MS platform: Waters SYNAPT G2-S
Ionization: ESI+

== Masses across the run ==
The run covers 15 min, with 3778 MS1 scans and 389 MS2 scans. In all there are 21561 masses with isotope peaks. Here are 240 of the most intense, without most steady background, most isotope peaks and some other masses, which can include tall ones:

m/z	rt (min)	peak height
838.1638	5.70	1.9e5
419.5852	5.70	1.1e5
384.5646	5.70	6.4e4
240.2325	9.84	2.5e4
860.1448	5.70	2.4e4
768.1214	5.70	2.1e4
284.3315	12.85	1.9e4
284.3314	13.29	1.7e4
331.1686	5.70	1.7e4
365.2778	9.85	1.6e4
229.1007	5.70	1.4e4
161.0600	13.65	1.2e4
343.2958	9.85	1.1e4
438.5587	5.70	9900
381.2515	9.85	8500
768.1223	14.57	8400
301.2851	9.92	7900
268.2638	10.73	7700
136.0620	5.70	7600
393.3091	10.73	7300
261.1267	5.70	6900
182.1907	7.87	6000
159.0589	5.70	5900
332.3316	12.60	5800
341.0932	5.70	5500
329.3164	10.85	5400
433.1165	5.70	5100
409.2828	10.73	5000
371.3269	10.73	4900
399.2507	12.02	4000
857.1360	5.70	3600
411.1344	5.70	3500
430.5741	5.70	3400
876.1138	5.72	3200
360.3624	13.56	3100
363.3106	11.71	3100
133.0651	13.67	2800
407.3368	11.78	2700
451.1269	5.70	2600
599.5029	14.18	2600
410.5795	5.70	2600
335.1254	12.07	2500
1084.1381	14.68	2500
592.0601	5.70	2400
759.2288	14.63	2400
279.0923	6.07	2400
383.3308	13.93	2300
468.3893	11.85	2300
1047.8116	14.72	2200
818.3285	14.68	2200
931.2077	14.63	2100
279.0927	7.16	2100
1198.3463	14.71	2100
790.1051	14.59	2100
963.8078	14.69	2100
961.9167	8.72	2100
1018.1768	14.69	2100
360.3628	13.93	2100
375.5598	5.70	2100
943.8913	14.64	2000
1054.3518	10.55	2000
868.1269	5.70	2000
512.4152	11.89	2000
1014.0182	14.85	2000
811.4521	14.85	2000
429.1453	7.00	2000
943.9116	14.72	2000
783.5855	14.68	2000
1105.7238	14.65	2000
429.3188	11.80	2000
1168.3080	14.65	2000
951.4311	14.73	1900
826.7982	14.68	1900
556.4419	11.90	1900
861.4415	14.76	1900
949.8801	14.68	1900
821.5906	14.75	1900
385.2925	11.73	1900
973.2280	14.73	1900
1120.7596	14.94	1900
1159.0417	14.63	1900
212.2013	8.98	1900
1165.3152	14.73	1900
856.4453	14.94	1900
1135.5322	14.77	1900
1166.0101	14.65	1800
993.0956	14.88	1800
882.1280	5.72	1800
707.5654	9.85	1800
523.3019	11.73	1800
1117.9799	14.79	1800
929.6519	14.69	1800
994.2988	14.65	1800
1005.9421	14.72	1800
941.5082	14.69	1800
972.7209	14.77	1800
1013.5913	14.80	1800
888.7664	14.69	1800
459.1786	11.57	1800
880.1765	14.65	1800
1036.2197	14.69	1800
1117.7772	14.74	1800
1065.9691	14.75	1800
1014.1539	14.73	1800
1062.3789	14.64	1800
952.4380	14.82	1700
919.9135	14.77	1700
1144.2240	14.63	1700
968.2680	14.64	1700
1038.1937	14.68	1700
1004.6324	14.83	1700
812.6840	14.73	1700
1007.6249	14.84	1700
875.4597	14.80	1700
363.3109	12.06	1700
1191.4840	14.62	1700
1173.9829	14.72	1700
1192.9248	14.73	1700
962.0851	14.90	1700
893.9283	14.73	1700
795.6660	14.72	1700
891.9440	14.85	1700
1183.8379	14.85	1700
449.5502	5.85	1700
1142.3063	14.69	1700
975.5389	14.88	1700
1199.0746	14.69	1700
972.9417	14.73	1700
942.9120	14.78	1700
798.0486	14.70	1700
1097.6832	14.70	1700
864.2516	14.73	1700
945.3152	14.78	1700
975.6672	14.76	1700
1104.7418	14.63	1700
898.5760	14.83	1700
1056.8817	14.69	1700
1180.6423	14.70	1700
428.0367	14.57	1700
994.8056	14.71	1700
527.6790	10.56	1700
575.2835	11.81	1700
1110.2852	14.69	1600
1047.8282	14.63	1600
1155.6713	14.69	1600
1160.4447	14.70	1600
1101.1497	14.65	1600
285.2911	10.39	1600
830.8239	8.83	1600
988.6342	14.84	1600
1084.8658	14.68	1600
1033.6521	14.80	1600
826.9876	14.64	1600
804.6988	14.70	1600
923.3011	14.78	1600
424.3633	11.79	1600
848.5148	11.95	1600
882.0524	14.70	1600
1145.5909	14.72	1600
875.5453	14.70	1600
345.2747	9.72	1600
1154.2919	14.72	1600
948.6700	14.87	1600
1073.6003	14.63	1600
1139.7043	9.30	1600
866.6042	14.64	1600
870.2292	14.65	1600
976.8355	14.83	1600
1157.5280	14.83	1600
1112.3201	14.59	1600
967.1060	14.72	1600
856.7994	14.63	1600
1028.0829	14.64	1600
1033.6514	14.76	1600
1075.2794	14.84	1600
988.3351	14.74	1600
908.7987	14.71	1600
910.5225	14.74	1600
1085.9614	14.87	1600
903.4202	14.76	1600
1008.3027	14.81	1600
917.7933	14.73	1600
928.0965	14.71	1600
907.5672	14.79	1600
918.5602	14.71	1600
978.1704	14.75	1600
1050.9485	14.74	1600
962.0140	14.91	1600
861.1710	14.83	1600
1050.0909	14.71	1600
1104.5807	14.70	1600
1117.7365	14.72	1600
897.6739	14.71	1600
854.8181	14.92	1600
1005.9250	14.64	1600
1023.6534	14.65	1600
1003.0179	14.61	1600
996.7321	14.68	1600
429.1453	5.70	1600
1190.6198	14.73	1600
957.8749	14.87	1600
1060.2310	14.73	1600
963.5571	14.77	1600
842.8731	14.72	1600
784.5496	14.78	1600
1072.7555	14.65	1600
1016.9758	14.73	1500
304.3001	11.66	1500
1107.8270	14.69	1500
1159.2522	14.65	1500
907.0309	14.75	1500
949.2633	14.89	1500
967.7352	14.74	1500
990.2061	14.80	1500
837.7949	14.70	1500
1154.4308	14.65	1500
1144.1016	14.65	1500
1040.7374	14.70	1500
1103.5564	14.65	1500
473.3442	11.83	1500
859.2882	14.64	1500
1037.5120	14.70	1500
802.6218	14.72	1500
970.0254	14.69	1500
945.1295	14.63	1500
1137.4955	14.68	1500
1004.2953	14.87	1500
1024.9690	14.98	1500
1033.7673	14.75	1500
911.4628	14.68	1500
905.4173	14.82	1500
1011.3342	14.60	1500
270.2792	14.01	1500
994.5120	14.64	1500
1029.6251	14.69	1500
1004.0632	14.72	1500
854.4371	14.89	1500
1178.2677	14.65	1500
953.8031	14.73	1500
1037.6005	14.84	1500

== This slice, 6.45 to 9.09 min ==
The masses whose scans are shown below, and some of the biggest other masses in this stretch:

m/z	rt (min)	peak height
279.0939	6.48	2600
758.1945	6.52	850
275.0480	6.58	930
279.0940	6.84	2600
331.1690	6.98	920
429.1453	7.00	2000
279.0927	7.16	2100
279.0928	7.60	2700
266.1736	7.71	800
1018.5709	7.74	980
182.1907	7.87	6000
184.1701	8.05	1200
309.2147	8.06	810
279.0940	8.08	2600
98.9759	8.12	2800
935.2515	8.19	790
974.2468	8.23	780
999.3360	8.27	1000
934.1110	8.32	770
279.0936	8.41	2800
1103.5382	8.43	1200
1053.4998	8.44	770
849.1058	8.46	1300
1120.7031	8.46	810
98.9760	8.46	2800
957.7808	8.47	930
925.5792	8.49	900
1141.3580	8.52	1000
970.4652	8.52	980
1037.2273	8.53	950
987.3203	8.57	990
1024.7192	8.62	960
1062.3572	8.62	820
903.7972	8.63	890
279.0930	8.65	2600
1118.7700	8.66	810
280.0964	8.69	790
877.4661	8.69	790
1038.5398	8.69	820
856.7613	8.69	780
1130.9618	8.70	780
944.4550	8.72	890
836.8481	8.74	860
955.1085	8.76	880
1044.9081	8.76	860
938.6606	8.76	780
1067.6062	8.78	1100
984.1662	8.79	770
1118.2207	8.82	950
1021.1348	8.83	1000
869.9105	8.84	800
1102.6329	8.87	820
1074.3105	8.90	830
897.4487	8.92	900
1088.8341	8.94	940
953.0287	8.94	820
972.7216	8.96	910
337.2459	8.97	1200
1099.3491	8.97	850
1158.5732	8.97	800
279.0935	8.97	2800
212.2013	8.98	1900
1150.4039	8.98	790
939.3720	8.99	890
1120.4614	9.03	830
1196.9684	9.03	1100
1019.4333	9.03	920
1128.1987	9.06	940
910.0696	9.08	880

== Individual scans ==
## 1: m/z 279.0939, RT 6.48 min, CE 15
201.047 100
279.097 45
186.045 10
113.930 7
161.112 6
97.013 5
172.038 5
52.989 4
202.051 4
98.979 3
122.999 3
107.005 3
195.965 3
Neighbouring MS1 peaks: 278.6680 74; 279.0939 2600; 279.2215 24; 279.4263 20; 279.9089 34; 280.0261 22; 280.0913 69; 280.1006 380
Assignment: Tentatively Triphenylphosphine oxide, O=P(c1ccccc1)(c1ccccc1)c1ccccc1 (C18H15OP, [M+H]+). Confidence 0.56. Likely class: Benzene and substituted derivatives.
Ranked candidates for C18H15OP [M+H]+:
  Triphenylphosphine oxide, O=P(c1ccccc1)(c1ccccc1)c1ccccc1 0.56
  4-diphenylphosphanylphenol, Oc1ccc(P(c2ccccc2)c2ccccc2)cc1 0.04
  not listed 0.40
Peaks:
  201.047: C12H10OP+

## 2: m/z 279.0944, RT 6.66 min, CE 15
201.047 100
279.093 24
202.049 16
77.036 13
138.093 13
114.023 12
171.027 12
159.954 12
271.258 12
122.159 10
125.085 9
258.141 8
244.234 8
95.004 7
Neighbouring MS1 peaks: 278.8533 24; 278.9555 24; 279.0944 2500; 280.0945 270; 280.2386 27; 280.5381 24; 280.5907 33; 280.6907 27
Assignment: [M+H]+ of C18H15OP, probably Triphenylphosphine oxide, O=P(c1ccccc1)(c1ccccc1)c1ccccc1. Confidence 0.87. Likely class: Benzene and substituted derivatives.
Ranked candidates for C18H15OP [M+H]+:
  Triphenylphosphine oxide, O=P(c1ccccc1)(c1ccccc1)c1ccccc1 0.87
  not listed 0.13
Peaks:
  201.047: C12H10OP+ (*P(=O)(c1ccccc1)c1ccccc1)
  279.093: C18H16OP+ precursor

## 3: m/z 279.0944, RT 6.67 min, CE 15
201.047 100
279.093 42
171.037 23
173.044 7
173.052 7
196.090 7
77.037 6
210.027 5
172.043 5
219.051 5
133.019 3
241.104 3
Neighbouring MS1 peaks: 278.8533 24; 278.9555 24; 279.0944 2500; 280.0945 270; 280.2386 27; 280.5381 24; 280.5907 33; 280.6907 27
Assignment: Tentatively Triphenylphosphine oxide, O=P(c1ccccc1)(c1ccccc1)c1ccccc1 (C18H15OP, [M+H]+). Confidence 0.68. Likely class: Benzene and substituted derivatives.
Ranked candidates for C18H15OP [M+H]+:
  Triphenylphosphine oxide, O=P(c1ccccc1)(c1ccccc1)c1ccccc1 0.68
  not listed 0.32
Peaks:
  201.047: C12H10OP+
  279.093: C18H16OP+ precursor

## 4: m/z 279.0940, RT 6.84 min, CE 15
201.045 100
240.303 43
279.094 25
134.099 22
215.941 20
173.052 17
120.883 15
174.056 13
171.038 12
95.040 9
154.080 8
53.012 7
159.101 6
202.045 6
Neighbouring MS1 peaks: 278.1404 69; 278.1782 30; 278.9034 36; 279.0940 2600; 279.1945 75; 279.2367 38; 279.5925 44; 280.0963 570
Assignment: [M+H]+ of C18H15OP, probably Triphenylphosphine oxide, O=P(c1ccccc1)(c1ccccc1)c1ccccc1.

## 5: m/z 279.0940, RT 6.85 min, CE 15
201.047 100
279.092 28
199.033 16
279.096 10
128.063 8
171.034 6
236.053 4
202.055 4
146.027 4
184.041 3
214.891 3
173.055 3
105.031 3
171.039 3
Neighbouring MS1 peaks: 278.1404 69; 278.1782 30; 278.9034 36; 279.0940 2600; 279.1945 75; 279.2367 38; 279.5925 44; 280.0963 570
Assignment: Tentatively Triphenylphosphine oxide, O=P(c1ccccc1)(c1ccccc1)c1ccccc1 (C18H15OP, [M+H]+). Confidence 0.67. Likely class: Benzene and substituted derivatives. A better scan would help confirm this.
Ranked candidates for C18H15OP [M+H]+:
  Triphenylphosphine oxide, O=P(c1ccccc1)(c1ccccc1)c1ccccc1 0.67
  not listed 0.33
Peaks:
  201.047: C12H10OP+
  279.092: C18H16OP+ precursor

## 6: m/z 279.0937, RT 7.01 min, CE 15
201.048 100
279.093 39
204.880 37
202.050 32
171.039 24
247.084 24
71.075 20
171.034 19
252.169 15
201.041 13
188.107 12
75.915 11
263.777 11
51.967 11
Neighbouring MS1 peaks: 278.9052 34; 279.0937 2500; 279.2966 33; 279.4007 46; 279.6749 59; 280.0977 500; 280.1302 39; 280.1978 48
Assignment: Composition C18H16OP+; not identified further. A better scan would help confirm this. Much of the strong signal is not assigned to this ion.

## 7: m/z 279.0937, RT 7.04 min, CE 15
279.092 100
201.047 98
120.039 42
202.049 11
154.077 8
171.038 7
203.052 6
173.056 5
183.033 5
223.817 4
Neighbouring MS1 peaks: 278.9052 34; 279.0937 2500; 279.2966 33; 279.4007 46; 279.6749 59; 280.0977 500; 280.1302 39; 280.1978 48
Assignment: Tentatively Triphenylphosphine oxide, O=P(c1ccccc1)(c1ccccc1)c1ccccc1 (C18H15OP, [M+H]+). Confidence 0.58. Likely class: Benzene and substituted derivatives. A better scan would help confirm this.
Ranked candidates for C18H15OP [M+H]+:
  Triphenylphosphine oxide, O=P(c1ccccc1)(c1ccccc1)c1ccccc1 0.58
  not listed 0.42
Peaks:
  201.047: C12H10OP+
  279.092: C18H16OP+ precursor

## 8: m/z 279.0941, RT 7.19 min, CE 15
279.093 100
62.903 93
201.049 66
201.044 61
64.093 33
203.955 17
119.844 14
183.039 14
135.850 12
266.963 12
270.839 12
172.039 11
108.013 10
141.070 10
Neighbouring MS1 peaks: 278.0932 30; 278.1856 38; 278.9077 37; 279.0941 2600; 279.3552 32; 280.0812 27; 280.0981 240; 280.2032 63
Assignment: Composition C18H16OP+; not identified further. A better scan would help confirm this. Much of the strong signal is not assigned to this ion.

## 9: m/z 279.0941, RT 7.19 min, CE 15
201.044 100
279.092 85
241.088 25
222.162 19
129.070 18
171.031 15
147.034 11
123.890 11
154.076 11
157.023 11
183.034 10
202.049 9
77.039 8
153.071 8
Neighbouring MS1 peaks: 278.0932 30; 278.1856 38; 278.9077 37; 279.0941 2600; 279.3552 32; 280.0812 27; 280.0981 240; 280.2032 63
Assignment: Triphenylphosphine oxide, O=P(c1ccccc1)(c1ccccc1)c1ccccc1; C18H15OP, [M+H]+. No standard was run. Confidence 0.94. Likely class: Benzene and substituted derivatives.
Ranked candidates for C18H15OP [M+H]+:
  Triphenylphosphine oxide, O=P(c1ccccc1)(c1ccccc1)c1ccccc1 0.94
  not listed 0.06
Peaks:
  201.044: C12H10OP+ (*P(=O)(c1ccccc1)c1ccccc1)
  279.092: C18H16OP+ precursor

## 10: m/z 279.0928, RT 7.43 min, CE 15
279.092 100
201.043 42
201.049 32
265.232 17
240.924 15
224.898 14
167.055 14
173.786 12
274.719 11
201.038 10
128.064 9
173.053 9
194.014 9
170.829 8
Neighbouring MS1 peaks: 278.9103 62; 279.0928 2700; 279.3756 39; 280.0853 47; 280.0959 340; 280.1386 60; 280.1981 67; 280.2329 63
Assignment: Composition C18H16OP+; not identified further. A better scan would help confirm this.

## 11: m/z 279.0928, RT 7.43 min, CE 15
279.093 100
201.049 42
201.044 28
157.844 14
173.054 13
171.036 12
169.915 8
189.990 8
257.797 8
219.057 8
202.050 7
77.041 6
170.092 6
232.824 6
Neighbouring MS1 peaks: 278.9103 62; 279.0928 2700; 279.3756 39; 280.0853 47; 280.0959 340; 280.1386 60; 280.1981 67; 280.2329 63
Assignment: Composition C18H16OP+; not identified further. A better scan would help confirm this.

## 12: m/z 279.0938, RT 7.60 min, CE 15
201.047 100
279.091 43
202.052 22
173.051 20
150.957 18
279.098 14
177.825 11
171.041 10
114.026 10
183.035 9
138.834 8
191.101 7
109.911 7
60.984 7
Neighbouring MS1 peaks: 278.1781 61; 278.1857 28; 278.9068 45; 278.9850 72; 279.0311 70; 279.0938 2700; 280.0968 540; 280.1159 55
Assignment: Tentatively Triphenylphosphine oxide, O=P(c1ccccc1)(c1ccccc1)c1ccccc1 (C18H15OP, [M+H]+). Confidence 0.61. Likely class: Benzene and substituted derivatives.
Ranked candidates for C18H15OP [M+H]+:
  Triphenylphosphine oxide, O=P(c1ccccc1)(c1ccccc1)c1ccccc1 0.61
  not listed 0.39
Peaks:
  60.984: CH2OP+
  201.047: C12H10OP+
  279.091: C18H16OP+ precursor

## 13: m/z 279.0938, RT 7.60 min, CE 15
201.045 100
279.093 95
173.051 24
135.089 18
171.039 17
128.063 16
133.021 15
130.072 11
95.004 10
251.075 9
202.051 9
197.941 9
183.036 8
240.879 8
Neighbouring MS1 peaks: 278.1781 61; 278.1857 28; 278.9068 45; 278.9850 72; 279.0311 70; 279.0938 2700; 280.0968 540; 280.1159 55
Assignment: Tentatively Triphenylphosphine oxide, O=P(c1ccccc1)(c1ccccc1)c1ccccc1 (C18H15OP, [M+H]+). Confidence 0.57. Likely class: Benzene and substituted derivatives. A better scan would help confirm this.
Ranked candidates for C18H15OP [M+H]+:
  Triphenylphosphine oxide, O=P(c1ccccc1)(c1ccccc1)c1ccccc1 0.57
  not listed 0.43
Peaks:
  201.045: C12H10OP+
  279.093: C18H16OP+ precursor

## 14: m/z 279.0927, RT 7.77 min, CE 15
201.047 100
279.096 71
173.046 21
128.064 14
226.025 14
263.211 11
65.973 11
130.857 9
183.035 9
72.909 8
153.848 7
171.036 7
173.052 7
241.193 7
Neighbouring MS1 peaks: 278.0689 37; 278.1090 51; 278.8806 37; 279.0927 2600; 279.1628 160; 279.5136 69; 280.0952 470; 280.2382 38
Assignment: Triphenylphosphine oxide, O=P(c1ccccc1)(c1ccccc1)c1ccccc1; C18H15OP, [M+H]+. No standard was run. Confidence 1.00. Likely class: Benzene and substituted derivatives.
Ranked candidates for C18H15OP [M+H]+:
  Triphenylphosphine oxide, O=P(c1ccccc1)(c1ccccc1)c1ccccc1 1.00
  not listed 0.00
Peaks:
  201.047: C12H10OP+ (*P(=O)(c1ccccc1)c1ccccc1)

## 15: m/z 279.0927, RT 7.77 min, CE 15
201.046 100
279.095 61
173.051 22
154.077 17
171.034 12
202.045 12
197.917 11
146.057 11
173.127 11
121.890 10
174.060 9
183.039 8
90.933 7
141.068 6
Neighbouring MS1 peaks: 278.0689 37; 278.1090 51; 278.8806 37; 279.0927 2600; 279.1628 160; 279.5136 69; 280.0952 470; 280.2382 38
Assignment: Tentatively Triphenylphosphine oxide, O=P(c1ccccc1)(c1ccccc1)c1ccccc1 (C18H15OP, [M+H]+). Confidence 0.57. Likely class: Benzene and substituted derivatives. A better scan would help confirm this.
Ranked candidates for C18H15OP [M+H]+:
  Triphenylphosphine oxide, O=P(c1ccccc1)(c1ccccc1)c1ccccc1 0.57
  not listed 0.43
Peaks:
  201.046: C12H10OP+
  279.095: C18H16OP+ precursor

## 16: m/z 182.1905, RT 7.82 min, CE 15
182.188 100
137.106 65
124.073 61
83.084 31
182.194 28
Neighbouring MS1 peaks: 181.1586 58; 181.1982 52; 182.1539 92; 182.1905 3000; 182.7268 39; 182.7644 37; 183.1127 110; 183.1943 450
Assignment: Composition C12H24N+; not identified further. A better scan would help confirm this.

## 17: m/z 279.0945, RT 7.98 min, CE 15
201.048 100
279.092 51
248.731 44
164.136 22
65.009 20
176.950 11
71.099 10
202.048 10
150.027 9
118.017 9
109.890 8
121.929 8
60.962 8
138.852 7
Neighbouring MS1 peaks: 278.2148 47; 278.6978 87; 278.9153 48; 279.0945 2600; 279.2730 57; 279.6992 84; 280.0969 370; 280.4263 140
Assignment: Tentatively Triphenylphosphine oxide, O=P(c1ccccc1)(c1ccccc1)c1ccccc1 (C18H15OP, [M+H]+).

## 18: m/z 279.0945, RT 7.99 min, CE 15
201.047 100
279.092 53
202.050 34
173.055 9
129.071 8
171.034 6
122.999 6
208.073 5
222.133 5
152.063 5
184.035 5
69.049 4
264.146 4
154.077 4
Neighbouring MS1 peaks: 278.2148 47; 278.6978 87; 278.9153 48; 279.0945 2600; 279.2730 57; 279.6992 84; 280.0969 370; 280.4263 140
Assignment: [M+H]+ of C18H15OP, probably Triphenylphosphine oxide, O=P(c1ccccc1)(c1ccccc1)c1ccccc1. Confidence 0.78. Likely class: Benzene and substituted derivatives. A better scan would help confirm this.
Ranked candidates for C18H15OP [M+H]+:
  Triphenylphosphine oxide, O=P(c1ccccc1)(c1ccccc1)c1ccccc1 0.78
  not listed 0.22
Peaks:
  122.999: C6H4OP+
  201.047: C12H10OP+ (*P(=O)(c1ccccc1)c1ccccc1)
  279.092: C18H16OP+ precursor

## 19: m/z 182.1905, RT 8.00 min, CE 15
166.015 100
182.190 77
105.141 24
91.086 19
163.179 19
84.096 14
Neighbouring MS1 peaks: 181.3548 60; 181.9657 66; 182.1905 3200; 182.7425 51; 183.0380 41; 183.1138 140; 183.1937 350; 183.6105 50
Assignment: Best ion formula, uncertain: C12H24N+. Much of the strong signal is not assigned to this ion.

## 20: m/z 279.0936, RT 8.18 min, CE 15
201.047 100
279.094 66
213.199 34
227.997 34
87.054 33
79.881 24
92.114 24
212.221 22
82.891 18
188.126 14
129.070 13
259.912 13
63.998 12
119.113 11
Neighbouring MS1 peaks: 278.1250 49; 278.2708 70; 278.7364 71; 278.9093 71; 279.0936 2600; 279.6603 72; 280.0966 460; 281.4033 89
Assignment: Tentatively Triphenylphosphine oxide, O=P(c1ccccc1)(c1ccccc1)c1ccccc1 (C18H15OP, [M+H]+). Much of the strong signal is not assigned to this ion.

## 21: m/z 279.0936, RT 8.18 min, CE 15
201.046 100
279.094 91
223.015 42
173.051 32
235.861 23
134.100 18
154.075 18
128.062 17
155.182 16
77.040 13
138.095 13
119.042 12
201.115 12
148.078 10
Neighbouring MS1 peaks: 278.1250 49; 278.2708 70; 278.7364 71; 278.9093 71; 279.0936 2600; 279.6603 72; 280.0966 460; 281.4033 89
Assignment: Tentatively Triphenylphosphine oxide, O=P(c1ccccc1)(c1ccccc1)c1ccccc1 (C18H15OP, [M+H]+).

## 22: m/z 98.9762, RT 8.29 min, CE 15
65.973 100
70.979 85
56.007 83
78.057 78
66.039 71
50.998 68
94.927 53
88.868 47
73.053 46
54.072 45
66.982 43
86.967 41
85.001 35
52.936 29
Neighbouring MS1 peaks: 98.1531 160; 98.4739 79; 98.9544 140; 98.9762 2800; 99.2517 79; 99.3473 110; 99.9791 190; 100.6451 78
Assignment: Likely inorganic or metal-containing ion. A better scan would help confirm this. Confidence 0.76.

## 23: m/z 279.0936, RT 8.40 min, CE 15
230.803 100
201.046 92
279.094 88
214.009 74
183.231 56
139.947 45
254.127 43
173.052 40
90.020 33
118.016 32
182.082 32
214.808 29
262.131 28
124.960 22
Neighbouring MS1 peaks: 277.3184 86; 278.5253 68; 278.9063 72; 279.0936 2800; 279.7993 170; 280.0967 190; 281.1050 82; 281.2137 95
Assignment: Best ion formula, uncertain: C18H16OP+. Much of the strong signal is not assigned to this ion.

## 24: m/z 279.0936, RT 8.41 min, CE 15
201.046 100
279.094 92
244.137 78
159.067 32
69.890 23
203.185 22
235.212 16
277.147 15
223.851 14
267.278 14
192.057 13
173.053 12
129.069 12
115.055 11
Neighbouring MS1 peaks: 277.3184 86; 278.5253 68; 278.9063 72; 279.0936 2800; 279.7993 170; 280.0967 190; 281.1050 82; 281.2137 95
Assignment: Tentatively Triphenylphosphine oxide, O=P(c1ccccc1)(c1ccccc1)c1ccccc1 (C18H15OP, [M+H]+).

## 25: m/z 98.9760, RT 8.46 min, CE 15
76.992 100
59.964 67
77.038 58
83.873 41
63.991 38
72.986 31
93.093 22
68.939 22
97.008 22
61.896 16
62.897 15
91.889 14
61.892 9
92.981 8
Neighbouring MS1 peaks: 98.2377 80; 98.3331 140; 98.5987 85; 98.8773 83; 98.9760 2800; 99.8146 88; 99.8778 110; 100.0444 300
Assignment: Likely inorganic or metal-containing ion. A better scan would help confirm this. Confidence 0.74.

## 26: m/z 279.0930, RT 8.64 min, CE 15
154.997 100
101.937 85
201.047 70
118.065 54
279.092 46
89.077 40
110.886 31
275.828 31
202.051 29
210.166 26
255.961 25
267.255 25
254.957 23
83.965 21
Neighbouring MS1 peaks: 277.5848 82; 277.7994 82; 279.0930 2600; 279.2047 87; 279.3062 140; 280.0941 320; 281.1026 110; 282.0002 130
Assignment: Composition C18H16OP+; not identified further. A better scan would help confirm this. Much of the strong signal is not assigned to this ion.

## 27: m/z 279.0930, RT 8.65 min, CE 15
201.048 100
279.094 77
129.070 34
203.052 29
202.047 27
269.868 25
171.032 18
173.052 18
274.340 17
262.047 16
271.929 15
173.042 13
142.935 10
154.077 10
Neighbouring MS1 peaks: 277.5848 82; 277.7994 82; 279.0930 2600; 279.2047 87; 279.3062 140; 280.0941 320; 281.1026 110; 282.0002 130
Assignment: Triphenylphosphine oxide, O=P(c1ccccc1)(c1ccccc1)c1ccccc1; C18H15OP, [M+H]+. No standard was run.

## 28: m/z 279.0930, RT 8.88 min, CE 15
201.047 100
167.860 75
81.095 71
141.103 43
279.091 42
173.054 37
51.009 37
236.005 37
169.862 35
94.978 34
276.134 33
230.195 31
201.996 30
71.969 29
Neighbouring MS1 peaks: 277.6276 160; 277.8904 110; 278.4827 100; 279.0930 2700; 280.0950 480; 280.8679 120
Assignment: Composition C18H16OP+; not identified further. A better scan would help confirm this. Much of the strong signal is not assigned to this ion.

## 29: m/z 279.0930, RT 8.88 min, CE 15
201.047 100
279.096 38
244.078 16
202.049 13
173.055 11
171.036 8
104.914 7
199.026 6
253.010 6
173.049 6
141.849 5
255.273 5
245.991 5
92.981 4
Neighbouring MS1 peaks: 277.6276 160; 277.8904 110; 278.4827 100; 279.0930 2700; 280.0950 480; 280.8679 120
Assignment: Tentatively Triphenylphosphine oxide, O=P(c1ccccc1)(c1ccccc1)c1ccccc1 (C18H15OP, [M+H]+). Confidence 0.61. Likely class: Benzene and substituted derivatives.
Ranked candidates for C18H15OP [M+H]+:
  Triphenylphosphine oxide, O=P(c1ccccc1)(c1ccccc1)c1ccccc1 0.61
  not listed 0.39
Peaks:
  201.047: C12H10OP+

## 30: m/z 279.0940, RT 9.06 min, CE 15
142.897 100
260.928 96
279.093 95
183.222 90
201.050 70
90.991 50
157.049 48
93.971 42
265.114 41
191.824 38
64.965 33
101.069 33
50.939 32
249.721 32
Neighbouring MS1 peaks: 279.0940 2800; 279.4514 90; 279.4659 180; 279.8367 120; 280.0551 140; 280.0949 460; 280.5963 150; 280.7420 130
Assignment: Composition C18H16OP+; not identified further. A better scan would help confirm this. Much of the strong signal is not assigned to this ion.

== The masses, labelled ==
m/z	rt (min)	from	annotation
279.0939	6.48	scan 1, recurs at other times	tentatively Triphenylphosphine oxide, C18H15OP [M+H]+, usually a lab contaminant (perhaps background, or a peak's tail)
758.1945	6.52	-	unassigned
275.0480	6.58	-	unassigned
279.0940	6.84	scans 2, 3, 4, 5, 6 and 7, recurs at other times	likely Triphenylphosphine oxide, C18H15OP [M+H]+, usually a lab contaminant (perhaps background, or a peak's tail)
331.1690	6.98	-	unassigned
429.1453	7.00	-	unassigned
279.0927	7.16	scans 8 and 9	Triphenylphosphine oxide, C18H15OP [M+H]+, usually a lab contaminant
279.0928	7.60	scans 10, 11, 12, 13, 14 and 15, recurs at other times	Triphenylphosphine oxide, C18H15OP [M+H]+, usually a lab contaminant (perhaps background, or a peak's tail)
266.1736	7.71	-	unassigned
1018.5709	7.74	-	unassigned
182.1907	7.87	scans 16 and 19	probably C12H24N+
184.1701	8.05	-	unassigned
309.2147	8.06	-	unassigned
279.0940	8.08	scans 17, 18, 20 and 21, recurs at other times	likely Triphenylphosphine oxide, C18H15OP [M+H]+, usually a lab contaminant (perhaps background, or a peak's tail)
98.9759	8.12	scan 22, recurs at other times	probably an inorganic or metal-containing ion (perhaps background, or a peak's tail)
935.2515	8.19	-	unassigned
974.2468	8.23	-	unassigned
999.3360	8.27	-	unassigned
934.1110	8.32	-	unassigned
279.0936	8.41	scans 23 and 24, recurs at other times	tentatively Triphenylphosphine oxide, C18H15OP [M+H]+, usually a lab contaminant (perhaps background, or a peak's tail)
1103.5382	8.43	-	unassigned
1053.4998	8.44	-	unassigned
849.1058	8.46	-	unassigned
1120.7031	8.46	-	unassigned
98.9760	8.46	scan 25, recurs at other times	probably an inorganic or metal-containing ion (perhaps background, or a peak's tail)
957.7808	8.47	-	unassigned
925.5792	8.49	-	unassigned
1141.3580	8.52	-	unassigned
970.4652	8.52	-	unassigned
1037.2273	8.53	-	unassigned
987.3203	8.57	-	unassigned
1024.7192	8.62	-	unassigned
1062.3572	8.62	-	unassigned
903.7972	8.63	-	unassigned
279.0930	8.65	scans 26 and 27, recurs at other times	likely Triphenylphosphine oxide, C18H15OP [M+H]+, usually a lab contaminant (perhaps background, or a peak's tail)
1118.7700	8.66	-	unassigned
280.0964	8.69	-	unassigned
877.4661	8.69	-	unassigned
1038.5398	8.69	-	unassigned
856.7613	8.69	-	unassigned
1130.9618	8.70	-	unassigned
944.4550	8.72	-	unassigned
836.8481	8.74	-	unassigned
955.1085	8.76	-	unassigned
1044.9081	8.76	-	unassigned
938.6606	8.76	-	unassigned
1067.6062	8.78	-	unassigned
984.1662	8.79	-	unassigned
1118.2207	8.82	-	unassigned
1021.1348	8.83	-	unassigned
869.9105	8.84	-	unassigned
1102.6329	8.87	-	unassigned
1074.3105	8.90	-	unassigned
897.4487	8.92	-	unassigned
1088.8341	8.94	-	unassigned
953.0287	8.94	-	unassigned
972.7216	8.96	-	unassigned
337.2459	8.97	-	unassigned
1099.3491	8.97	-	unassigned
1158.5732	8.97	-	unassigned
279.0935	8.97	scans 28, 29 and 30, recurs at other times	tentatively Triphenylphosphine oxide, C18H15OP [M+H]+, usually a lab contaminant (perhaps background, or a peak's tail)
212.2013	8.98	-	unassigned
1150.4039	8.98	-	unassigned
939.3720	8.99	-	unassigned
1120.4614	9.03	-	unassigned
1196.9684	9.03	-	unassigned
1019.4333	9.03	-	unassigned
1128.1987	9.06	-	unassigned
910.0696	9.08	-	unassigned